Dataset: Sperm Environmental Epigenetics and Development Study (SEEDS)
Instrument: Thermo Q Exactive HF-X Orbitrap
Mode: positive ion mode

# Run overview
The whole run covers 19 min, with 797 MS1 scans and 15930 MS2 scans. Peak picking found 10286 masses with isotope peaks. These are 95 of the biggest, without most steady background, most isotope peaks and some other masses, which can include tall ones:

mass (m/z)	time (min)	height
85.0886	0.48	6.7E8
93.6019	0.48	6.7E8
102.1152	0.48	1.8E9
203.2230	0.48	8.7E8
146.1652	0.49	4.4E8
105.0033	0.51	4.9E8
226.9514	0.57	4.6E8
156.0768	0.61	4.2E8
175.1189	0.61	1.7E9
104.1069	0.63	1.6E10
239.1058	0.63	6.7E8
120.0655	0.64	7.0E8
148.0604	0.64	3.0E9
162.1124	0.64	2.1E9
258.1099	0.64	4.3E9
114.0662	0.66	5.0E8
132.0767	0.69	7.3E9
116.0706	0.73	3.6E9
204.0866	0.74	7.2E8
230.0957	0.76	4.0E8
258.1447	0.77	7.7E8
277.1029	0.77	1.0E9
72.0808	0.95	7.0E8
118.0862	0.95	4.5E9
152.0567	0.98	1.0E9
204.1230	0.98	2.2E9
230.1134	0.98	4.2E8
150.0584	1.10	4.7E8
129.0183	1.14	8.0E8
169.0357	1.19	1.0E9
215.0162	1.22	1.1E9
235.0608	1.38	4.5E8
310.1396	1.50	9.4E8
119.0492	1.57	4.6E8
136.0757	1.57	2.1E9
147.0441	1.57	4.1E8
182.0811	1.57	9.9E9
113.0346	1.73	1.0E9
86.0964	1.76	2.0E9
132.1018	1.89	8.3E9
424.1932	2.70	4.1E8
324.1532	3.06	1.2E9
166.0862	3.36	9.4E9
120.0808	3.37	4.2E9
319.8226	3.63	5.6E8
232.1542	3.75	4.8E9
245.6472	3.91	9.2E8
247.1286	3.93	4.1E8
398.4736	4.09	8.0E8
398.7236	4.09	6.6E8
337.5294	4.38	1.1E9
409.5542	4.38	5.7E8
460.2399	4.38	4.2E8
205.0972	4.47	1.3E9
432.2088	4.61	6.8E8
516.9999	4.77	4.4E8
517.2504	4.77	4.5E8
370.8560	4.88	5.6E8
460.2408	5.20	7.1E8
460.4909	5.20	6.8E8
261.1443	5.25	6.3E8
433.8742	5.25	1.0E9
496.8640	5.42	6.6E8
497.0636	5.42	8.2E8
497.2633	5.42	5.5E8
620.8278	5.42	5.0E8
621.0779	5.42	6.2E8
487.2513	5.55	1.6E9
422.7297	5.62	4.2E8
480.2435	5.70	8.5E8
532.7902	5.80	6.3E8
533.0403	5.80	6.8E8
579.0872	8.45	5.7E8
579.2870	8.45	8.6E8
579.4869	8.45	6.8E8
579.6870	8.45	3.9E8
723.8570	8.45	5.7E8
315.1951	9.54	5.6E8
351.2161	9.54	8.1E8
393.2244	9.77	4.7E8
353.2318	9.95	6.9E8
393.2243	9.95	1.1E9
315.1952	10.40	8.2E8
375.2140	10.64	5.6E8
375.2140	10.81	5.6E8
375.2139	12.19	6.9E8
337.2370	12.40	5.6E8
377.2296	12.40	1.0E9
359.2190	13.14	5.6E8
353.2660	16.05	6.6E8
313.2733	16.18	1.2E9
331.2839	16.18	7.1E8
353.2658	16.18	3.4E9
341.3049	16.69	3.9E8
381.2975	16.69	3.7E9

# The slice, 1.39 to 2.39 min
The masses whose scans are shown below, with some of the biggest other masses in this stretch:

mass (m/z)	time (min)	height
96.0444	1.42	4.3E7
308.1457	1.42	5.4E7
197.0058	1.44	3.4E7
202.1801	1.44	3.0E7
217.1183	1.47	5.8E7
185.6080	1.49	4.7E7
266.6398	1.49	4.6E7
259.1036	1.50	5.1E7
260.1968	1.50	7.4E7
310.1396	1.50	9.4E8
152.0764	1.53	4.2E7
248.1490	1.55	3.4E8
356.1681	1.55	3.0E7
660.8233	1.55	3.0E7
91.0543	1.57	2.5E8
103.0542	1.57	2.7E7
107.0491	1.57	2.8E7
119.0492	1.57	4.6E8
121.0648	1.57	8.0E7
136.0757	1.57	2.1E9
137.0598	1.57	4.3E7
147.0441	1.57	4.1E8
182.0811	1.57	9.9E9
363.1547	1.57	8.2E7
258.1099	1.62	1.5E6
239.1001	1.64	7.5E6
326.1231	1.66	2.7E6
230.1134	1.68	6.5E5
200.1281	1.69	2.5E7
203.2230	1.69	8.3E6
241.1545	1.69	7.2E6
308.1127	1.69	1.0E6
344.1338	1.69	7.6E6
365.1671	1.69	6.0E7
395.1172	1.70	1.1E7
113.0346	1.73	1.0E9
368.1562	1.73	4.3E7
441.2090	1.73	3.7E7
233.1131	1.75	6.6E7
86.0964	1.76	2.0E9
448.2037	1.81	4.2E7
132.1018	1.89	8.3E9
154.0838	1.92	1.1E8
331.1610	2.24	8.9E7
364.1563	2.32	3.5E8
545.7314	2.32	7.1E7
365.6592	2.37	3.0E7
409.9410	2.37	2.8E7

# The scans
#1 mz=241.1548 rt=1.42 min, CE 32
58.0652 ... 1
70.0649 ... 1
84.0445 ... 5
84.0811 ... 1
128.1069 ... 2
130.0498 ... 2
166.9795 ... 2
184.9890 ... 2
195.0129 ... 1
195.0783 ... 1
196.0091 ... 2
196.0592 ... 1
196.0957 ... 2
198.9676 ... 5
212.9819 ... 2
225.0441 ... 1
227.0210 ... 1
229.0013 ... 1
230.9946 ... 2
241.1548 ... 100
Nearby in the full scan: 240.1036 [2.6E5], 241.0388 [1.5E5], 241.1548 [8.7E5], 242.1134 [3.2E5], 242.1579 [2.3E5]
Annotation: Ion formula C12H21N2O3+; adduct and structure open. This scan alone may not settle the call.

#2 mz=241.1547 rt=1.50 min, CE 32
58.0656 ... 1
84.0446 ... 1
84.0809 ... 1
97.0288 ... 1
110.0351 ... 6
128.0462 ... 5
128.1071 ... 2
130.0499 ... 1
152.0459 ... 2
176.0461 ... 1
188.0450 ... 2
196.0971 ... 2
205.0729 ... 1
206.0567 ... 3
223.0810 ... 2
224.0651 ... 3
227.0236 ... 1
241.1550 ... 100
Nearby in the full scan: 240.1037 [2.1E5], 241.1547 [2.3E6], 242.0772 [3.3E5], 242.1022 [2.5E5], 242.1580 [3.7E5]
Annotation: Tentative composition C12H21N2O3+. This scan alone may not settle the call.

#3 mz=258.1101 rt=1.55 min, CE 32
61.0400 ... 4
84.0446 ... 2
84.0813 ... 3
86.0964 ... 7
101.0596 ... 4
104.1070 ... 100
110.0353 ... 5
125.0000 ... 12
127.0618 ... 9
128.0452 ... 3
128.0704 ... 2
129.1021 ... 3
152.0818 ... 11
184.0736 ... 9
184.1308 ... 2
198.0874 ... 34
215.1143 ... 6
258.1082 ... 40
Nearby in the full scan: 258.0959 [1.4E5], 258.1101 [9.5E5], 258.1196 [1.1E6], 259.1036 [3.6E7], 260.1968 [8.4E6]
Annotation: Fragments with one fitting formula: 152.0818 C7H10N3O+, 110.0353 C4H4N3O+, 104.1070 C5H14NO+, 86.0964 C5H12N+. Often a marker: 104.1070 (choline); isomers are possible. The spectrum may be mixed.

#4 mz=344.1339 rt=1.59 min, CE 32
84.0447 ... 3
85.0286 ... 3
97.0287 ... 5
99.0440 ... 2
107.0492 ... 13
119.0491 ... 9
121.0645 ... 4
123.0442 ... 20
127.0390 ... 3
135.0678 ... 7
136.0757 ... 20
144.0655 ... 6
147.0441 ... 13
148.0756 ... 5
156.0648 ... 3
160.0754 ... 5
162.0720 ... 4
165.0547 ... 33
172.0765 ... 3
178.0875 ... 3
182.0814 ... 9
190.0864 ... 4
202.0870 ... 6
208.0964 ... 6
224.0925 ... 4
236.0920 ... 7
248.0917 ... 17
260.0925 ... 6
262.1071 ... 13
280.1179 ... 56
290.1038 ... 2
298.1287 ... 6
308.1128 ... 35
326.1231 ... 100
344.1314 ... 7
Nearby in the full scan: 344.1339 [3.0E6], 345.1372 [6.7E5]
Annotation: C15H22NO8+; most likely C15H21NO8 as [M+H]+. No structure assigned. Class: Carboxylic acids and derivatives.
Ranked candidates for C15H21NO8 [M+H]+:
  N-(1-deoxy-fructopyranos-1-yl)-tyrosine betaine, O=C(O)C(Cc1ccc(O)cc1)NCC1(O)OCC(O)C(O)C1O, p=0.18
  N-Fructosyl tyrosine, O=C(O)C(Cc1ccc(O)cc1)NCC1(O)OC(CO)C(O)C1O, p=0.17
  O=C(O)C(Cc1ccc(O)cc1)NCC(=O)C(O)C(O)C(O)CO, p=0.03
  other, p=0.62
Annotated peaks:
  344.1314 C15H22NO8+ precursor
  326.1231 C15H20NO7+ (loss of H2O)
  308.1128 C15H18NO6+ (loss of 2 H2O)
  298.1287 C14H20NO6+ (loss of CH2O2)
  280.1179 C14H18NO5+ (loss of CH2O2 + H2O)
  262.1071 C14H16NO4+
  260.0925 C14H14NO4+
  248.0917 C13H14NO4+
  236.0920 C12H14NO4+
  224.0925 C11H14NO4+
  208.0964 C11H14NO3+
  202.0870 C12H12NO2+
  190.0864 C11H12NO2+
  182.0814 C9H12NO3+
  165.0547 C9H9O3+
  160.0754 C10H10NO+
  148.0756 C9H10NO+
  147.0441 C9H7O2+
  144.0655 C6H10NO3+
  136.0757 C8H10NO+
  123.0442 C7H7O2+
  119.0491 C8H7O+
  107.0492 C7H7O+
  97.0287 C5H5O2+

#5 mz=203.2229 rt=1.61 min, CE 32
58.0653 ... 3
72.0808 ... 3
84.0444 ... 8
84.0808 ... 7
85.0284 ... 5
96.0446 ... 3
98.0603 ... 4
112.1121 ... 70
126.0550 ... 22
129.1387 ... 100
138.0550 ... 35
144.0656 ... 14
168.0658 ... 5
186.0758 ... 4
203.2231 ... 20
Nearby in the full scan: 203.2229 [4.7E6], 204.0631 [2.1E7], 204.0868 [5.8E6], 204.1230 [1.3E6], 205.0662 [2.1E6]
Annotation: [M+H]+ of C10H26N4, probably Spermine, NCCCNCCCCNCCCN. Some main peaks are unassigned, so the spectrum may be mixed.

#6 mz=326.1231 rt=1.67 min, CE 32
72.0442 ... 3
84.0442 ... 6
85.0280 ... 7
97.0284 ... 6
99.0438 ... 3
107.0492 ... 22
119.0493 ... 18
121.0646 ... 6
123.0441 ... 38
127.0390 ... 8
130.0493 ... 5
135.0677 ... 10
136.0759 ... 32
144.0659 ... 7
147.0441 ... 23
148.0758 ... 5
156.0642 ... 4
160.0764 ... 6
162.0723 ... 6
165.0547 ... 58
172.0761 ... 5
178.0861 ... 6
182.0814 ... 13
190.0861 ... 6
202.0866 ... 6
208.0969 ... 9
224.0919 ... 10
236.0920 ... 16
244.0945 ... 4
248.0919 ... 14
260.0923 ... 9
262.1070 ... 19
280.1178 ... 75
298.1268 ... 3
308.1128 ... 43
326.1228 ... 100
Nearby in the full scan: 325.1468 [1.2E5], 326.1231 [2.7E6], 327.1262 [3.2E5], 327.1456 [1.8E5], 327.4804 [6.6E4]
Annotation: Appears at about the same time as scan 4, and the two masses fit one molecule, C15H21NO8, as [M+H]+ there and [M+H-H2O]+ here. That would make the ion C15H20NO7+.
Annotated peaks:
  326.1228 C15H20NO7+ precursor
  308.1128 C15H18NO6+ (loss of H2O)
  280.1178 C14H18NO5+ (loss of CH2O2)
  262.1070 C14H16NO4+ (loss of CH2O2 + H2O)
  260.0923 C14H14NO4+
  248.0919 C13H14NO4+ (loss of C2H6O3)
  236.0920 C12H14NO4+ (loss of C3H6O3)
  224.0919 C11H14NO4+
  208.0969 C11H14NO3+
  202.0866 C12H12NO2+
  190.0861 C11H12NO2+
  182.0814 C9H12NO3+
  178.0861 C10H12NO2+
  172.0761 C11H10NO+
  165.0547 C9H9O3+
  160.0764 C10H10NO+
  148.0758 C9H10NO+
  147.0441 C9H7O2+
  144.0659 C6H10NO3+
  136.0759 C8H10NO+
  135.0677 C8H9NO+•
  130.0493 C5H8NO3+
  127.0390 C6H7O3+
  123.0441 C7H7O2+
  121.0646 C8H9O+
  119.0493 C8H7O+
  107.0492 C7H7O+
  99.0438 C5H7O2+
  97.0284 C5H5O2+
  85.0280 C4H5O2+
  84.0442 C4H6NO+

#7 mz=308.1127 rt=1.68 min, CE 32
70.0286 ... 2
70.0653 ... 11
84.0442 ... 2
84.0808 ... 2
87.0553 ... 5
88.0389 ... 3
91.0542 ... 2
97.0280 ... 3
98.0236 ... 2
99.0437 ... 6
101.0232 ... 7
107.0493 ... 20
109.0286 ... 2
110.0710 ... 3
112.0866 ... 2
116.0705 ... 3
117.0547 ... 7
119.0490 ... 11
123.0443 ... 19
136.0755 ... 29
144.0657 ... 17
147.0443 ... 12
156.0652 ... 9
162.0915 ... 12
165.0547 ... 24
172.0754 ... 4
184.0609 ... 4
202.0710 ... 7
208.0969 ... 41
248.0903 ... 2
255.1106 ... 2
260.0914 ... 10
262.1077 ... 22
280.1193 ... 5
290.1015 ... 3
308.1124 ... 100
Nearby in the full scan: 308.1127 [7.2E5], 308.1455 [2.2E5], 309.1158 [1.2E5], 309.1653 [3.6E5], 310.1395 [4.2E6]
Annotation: Appears at about the same time as scan 4, and the two masses fit one molecule, C15H21NO8, as [M+H]+ there and [M+H-2H2O]+ here. That would make the ion C15H18NO6+.
Annotated peaks:
  308.1124 C15H18NO6+ precursor
  290.1015 C15H16NO5+ (loss of H2O)
  262.1077 C14H16NO4+ (loss of CH2O2)
  260.0914 C14H14NO4+ (loss of CH4O2)
  208.0969 C11H14NO3+
  202.0710 C8H12NO5+
  184.0609 C8H10NO4+
  172.0754 C11H10NO+
  165.0547 C9H9O3+
  162.0915 C10H12NO+
  156.0652 C7H10NO3+
  147.0443 C9H7O2+
  144.0657 C6H10NO3+
  136.0755 C8H10NO+
  123.0443 C7H7O2+
  119.0490 C8H7O+
  117.0547 C5H9O3+
  116.0705 C5H10NO2+
  109.0286 C6H5O2+
  107.0493 C7H7O+
  101.0232 C4H5O3+
  99.0437 C5H7O2+
  98.0236 C4H4NO2+
  97.0280 C5H5O2+
  91.0542 C7H7+
  88.0389 C3H6NO2+
  84.0808 C5H10N+
  84.0442 C4H6NO+
  70.0653 C4H8N+
  70.0286 C3H4NO+

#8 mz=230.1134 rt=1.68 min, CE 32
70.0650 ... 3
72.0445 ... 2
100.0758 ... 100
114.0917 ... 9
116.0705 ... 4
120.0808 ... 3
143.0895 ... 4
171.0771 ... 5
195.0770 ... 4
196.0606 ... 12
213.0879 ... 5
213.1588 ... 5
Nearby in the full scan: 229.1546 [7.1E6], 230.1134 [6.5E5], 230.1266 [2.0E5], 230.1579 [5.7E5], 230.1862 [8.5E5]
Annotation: Ion formula C9H16N3O4+; adduct and structure open. Class: Carboxylic acids and derivatives. Possibly formed in the source.
Annotated peaks:
  213.0879 C9H13N2O4+ (loss of NH3)
  195.0770 C9H11N2O3+ (loss of H2O + NH3)
  171.0771 C7H11N2O3+ (loss of C2H5NO)
  116.0705 C5H10NO2+
  114.0917 C6H12NO+
  100.0758 C5H10NO+

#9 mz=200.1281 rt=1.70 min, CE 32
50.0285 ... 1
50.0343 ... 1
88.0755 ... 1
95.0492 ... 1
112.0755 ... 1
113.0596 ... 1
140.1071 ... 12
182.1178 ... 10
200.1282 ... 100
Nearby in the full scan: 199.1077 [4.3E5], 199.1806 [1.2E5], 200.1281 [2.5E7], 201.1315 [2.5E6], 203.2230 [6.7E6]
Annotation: C10H18NO3+; most likely C10H17NO3 as [M+H]+. No structure assigned.
Ranked candidates for C10H17NO3 [M+H]+:
  O=C(O)CC1(O)CCN2CCCC2C1, p=0.15
  other, p=0.85
Annotated peaks:
  200.1282 C10H18NO3+ precursor
  182.1178 C10H16NO2+ (loss of H2O)
  140.1071 C8H14NO+ (loss of C2H4O2)
  113.0596 C6H9O2+ (loss of C4H9NO)
  112.0755 C6H10NO+ (loss of C4H8O2)
  95.0492 C6H7O+
  88.0755 C4H10NO+

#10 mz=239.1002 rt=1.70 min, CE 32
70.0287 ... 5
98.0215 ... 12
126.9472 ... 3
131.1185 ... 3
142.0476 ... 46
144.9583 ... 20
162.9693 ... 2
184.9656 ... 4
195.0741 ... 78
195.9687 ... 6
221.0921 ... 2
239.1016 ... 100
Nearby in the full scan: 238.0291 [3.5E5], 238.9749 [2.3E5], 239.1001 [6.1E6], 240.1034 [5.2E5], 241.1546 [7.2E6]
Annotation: C9H16N2NaO4+; most likely C9H16N2O4 as [M+Na]+. No structure assigned. Class: Carboxylic acids and derivatives.
Ranked candidates for C9H16N2O4 [M+Na]+:
  H-thr-pro-oh, CC(O)C(N)C(=O)N1CCCC1C(=O)O, p=0.44
  prolylthreonine, CC(O)C(NC(=O)C1CCCN1)C(=O)O, p=0.07
  other, p=0.49
Annotated peaks:
  239.1016 C9H16N2NaO4+ precursor
  195.0741 C7H12N2NaO3+ (loss of C2H4O)
  142.0476 C4H9NNaO3+ (loss of C5H7NO)
  131.1185 C6H15N2O+
  98.0215 C2H5NNaO2+
  70.0287 C3H4NO+

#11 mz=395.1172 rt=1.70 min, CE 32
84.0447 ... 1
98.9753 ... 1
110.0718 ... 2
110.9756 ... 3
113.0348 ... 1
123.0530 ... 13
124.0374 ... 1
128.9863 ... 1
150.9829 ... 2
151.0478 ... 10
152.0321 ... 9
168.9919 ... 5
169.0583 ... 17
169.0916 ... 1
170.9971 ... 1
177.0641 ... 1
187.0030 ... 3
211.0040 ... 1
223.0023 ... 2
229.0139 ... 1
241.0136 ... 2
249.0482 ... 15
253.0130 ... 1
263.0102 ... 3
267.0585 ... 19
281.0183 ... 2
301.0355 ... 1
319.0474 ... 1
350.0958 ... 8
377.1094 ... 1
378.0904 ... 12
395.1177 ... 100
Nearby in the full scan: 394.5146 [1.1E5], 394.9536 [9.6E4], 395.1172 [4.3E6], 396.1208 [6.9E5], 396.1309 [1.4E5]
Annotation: C14H20N4NaO8+; most likely C14H20N4O8 as [M+Na]+. No structure assigned.
Ranked candidates for C14H20N4O8 [M+Na]+:
  NC(=O)CCC(NC(=O)C(CC(=O)O)NC(=O)C1CCC(=O)N1)C(=O)O (in silico), p=0.13
  other, p=0.87
Annotated peaks:
  395.1177 C14H20N4NaO8+ precursor
  378.0904 C14H17N3NaO8+ (loss of NH3)
  350.0958 C13H17N3NaO7+ (loss of CH3NO)
  267.0585 C9H12N2NaO6+
  249.0482 C9H10N2NaO5+
  177.0641 C7H10N2NaO2+
  169.0583 C5H10N2NaO3+
  152.0321 C5H7NNaO3+
  151.0478 C5H8N2NaO2+
  124.0374 C4H7NNaO2+
  123.0530 C4H8N2NaO+
  113.0348 C4H5N2O2+
  110.0718 C5H8N3+
  84.0447 C4H6NO+

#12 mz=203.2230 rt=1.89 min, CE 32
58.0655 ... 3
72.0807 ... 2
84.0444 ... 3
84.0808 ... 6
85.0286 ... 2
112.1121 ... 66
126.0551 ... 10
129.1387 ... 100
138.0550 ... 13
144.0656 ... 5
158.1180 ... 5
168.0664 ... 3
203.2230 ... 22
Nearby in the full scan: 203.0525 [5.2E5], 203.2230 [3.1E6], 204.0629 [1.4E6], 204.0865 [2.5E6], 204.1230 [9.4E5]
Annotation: C10H26N4, seen as [M+H]+. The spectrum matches Spermine, C(CCNCCCN)CNCCCN (MSI level 2). Class: Organic nitrogen compounds / Organonitrogen compounds.
Annotated peaks:
  203.2230 C10H27N4+ precursor
  129.1387 C7H17N2+ from *CCCCNCCCN
  84.0808 C5H10N+
  72.0807 C4H10N+
  58.0655 C3H8N+

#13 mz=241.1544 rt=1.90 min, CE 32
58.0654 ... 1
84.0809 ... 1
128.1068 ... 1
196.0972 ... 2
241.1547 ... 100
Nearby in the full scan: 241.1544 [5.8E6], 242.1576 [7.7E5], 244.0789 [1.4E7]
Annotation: Ion formula C12H21N2O3+; adduct and structure open.
Annotated peaks:
  241.1547 C12H21N2O3+ precursor
  196.0972 C10H14NO3+ (loss of C2H7N)
  128.1068 C7H14NO+
  84.0809 C5H10N+
  58.0654 C3H8N+

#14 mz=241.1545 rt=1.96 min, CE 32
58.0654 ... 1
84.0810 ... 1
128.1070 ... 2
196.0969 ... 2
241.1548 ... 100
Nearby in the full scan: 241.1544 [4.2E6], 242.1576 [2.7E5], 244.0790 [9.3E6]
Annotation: Ion formula C12H21N2O3+; adduct and structure open.
Annotated peaks:
  241.1548 C12H21N2O3+ precursor
  196.0969 C10H14NO3+ (loss of C2H7N)
  128.1070 C7H14NO+
  84.0810 C5H10N+
  58.0654 C3H8N+

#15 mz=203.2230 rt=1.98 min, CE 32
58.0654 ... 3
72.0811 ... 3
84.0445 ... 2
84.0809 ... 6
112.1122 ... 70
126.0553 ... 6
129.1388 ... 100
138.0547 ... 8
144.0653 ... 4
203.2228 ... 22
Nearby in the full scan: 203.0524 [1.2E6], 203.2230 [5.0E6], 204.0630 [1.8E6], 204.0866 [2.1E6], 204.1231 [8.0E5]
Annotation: Level 2: Spermine | C10H26N4 | [M+H]+ | C(N)CCNCCCCNCCCN. (Organic nitrogen compounds > Organonitrogen compounds).
Annotated peaks:
  203.2228 C10H27N4+ precursor
  129.1388 C7H17N2+ from *CCCCNCCCN
  84.0809 C5H10N+
  72.0811 C4H10N+
  58.0654 C3H8N+

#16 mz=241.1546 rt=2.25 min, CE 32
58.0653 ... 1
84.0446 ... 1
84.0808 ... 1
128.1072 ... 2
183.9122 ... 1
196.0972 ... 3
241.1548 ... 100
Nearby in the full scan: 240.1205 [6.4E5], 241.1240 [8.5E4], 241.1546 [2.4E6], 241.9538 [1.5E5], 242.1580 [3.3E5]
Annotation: Tentative composition C12H21N2O3+.
Annotated peaks:
  241.1548 C12H21N2O3+ precursor
  196.0972 C10H14NO3+ (loss of C2H7N)
  128.1072 C7H14NO+
  84.0808 C5H10N+
  84.0446 C4H6NO+
  58.0653 C3H8N+

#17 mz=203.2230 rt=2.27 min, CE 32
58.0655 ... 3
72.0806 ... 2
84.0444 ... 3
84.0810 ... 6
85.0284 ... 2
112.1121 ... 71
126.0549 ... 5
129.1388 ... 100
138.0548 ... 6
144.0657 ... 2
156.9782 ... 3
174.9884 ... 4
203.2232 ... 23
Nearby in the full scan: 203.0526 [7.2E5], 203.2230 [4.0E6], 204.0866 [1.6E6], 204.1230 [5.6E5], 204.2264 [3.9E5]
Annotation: Spermine, C10H26N4, [M+H]+, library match (level 2). SMILES NCCCNCCCCNCCCN. Class: Organonitrogen compounds.
Annotated peaks:
  203.2232 C10H27N4+ precursor
  129.1388 C7H17N2+ from *CCCCNCCCN
  84.0810 C5H10N+
  72.0806 C4H10N+
  58.0655 C3H8N+

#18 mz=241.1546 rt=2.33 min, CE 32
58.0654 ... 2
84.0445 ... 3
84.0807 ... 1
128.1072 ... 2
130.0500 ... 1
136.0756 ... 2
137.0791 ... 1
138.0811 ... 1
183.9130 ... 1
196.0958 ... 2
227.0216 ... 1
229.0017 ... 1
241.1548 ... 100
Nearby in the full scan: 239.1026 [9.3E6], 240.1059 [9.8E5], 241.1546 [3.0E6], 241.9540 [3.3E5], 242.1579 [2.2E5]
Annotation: Ion formula C12H21N2O3+; adduct and structure open.
Annotated peaks:
  241.1548 C12H21N2O3+ precursor
  136.0756 C8H10NO+
  130.0500 C5H8NO3+
  128.1072 C7H14NO+
  84.0807 C5H10N+
  84.0445 C4H6NO+
  58.0654 C3H8N+

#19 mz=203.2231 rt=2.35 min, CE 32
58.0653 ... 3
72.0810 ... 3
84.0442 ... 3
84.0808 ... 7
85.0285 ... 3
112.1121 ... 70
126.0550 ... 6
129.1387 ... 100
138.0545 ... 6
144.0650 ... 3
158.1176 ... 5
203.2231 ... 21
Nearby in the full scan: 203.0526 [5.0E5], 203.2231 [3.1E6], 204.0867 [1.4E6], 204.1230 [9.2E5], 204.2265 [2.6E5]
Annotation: [M+H]+ of Spermine (C10H26N4); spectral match. NCCCNCCCCNCCCN. Belongs to Organonitrogen compounds.
Annotated peaks:
  203.2231 C10H27N4+ precursor
  129.1387 C7H17N2+ from *CCCCNCCCN
  84.0808 C5H10N+
  72.0810 C4H10N+
  58.0653 C3H8N+

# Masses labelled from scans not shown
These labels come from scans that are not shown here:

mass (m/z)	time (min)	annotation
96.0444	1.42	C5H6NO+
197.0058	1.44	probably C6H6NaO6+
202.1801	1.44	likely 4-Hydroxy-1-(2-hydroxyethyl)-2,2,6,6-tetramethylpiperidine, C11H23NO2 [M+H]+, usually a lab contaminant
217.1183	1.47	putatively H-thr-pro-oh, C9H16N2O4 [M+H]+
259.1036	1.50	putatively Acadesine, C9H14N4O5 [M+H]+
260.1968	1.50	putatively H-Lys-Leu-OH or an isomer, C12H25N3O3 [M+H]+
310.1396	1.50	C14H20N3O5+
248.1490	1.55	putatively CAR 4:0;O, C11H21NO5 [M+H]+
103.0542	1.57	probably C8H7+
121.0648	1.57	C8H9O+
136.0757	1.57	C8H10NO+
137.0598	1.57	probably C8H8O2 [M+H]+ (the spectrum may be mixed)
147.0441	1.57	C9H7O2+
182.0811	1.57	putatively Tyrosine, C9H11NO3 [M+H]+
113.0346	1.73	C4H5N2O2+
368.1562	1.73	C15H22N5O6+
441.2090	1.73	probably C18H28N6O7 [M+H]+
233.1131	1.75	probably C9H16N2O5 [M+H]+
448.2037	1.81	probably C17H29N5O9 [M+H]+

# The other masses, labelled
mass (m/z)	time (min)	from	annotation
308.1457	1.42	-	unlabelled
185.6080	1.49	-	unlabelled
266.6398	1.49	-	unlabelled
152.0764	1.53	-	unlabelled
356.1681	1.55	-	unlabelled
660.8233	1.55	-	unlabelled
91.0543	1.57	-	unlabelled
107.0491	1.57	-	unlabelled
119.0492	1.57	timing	probably [M+H-H2O]+ of the molecule that gives 137.0598 (C8H8O2)
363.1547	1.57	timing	probably [2M+H]+ of the molecule that gives 182.0811 (putatively Tyrosine)
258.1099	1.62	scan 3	unlabelled
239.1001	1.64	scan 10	probably C9H16N2O4 [M+Na]+
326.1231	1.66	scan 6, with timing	probably [M+H-H2O]+ of the molecule that gives 344.1338 (C15H21NO8)
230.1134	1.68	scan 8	C9H16N3O4+
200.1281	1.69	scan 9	probably C10H17NO3 [M+H]+
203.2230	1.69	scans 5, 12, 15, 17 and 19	likely Spermine, C10H26N4 [M+H]+ (the spectrum may be mixed)
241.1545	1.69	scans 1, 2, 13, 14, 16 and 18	probably C12H21N2O3+
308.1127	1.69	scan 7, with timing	probably [M+H-2H2O]+ of the molecule that gives 344.1338 (C15H21NO8)
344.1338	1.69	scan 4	probably C15H21NO8 [M+H]+
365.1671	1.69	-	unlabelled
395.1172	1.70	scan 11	probably C14H20N4O8 [M+Na]+
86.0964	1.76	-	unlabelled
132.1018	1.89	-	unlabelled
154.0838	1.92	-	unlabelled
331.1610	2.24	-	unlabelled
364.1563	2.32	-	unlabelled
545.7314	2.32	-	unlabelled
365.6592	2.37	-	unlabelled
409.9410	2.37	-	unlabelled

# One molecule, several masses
- At 1.57 min, 2 masses probably come from one molecule, putatively Tyrosine (C9H11NO3): 182.0811 [M+H]+ and 363.1547 [2M+H]+.
- At 1.57 min, 2 masses probably come from one molecule, C8H8O2: 137.0598 [M+H]+ and 119.0492 [M+H-H2O]+.
- At 1.69 min, 3 masses probably come from one molecule, C15H21NO8: 344.1338 [M+H]+, 326.1231 [M+H-H2O]+ and 308.1127 [M+H-2H2O]+.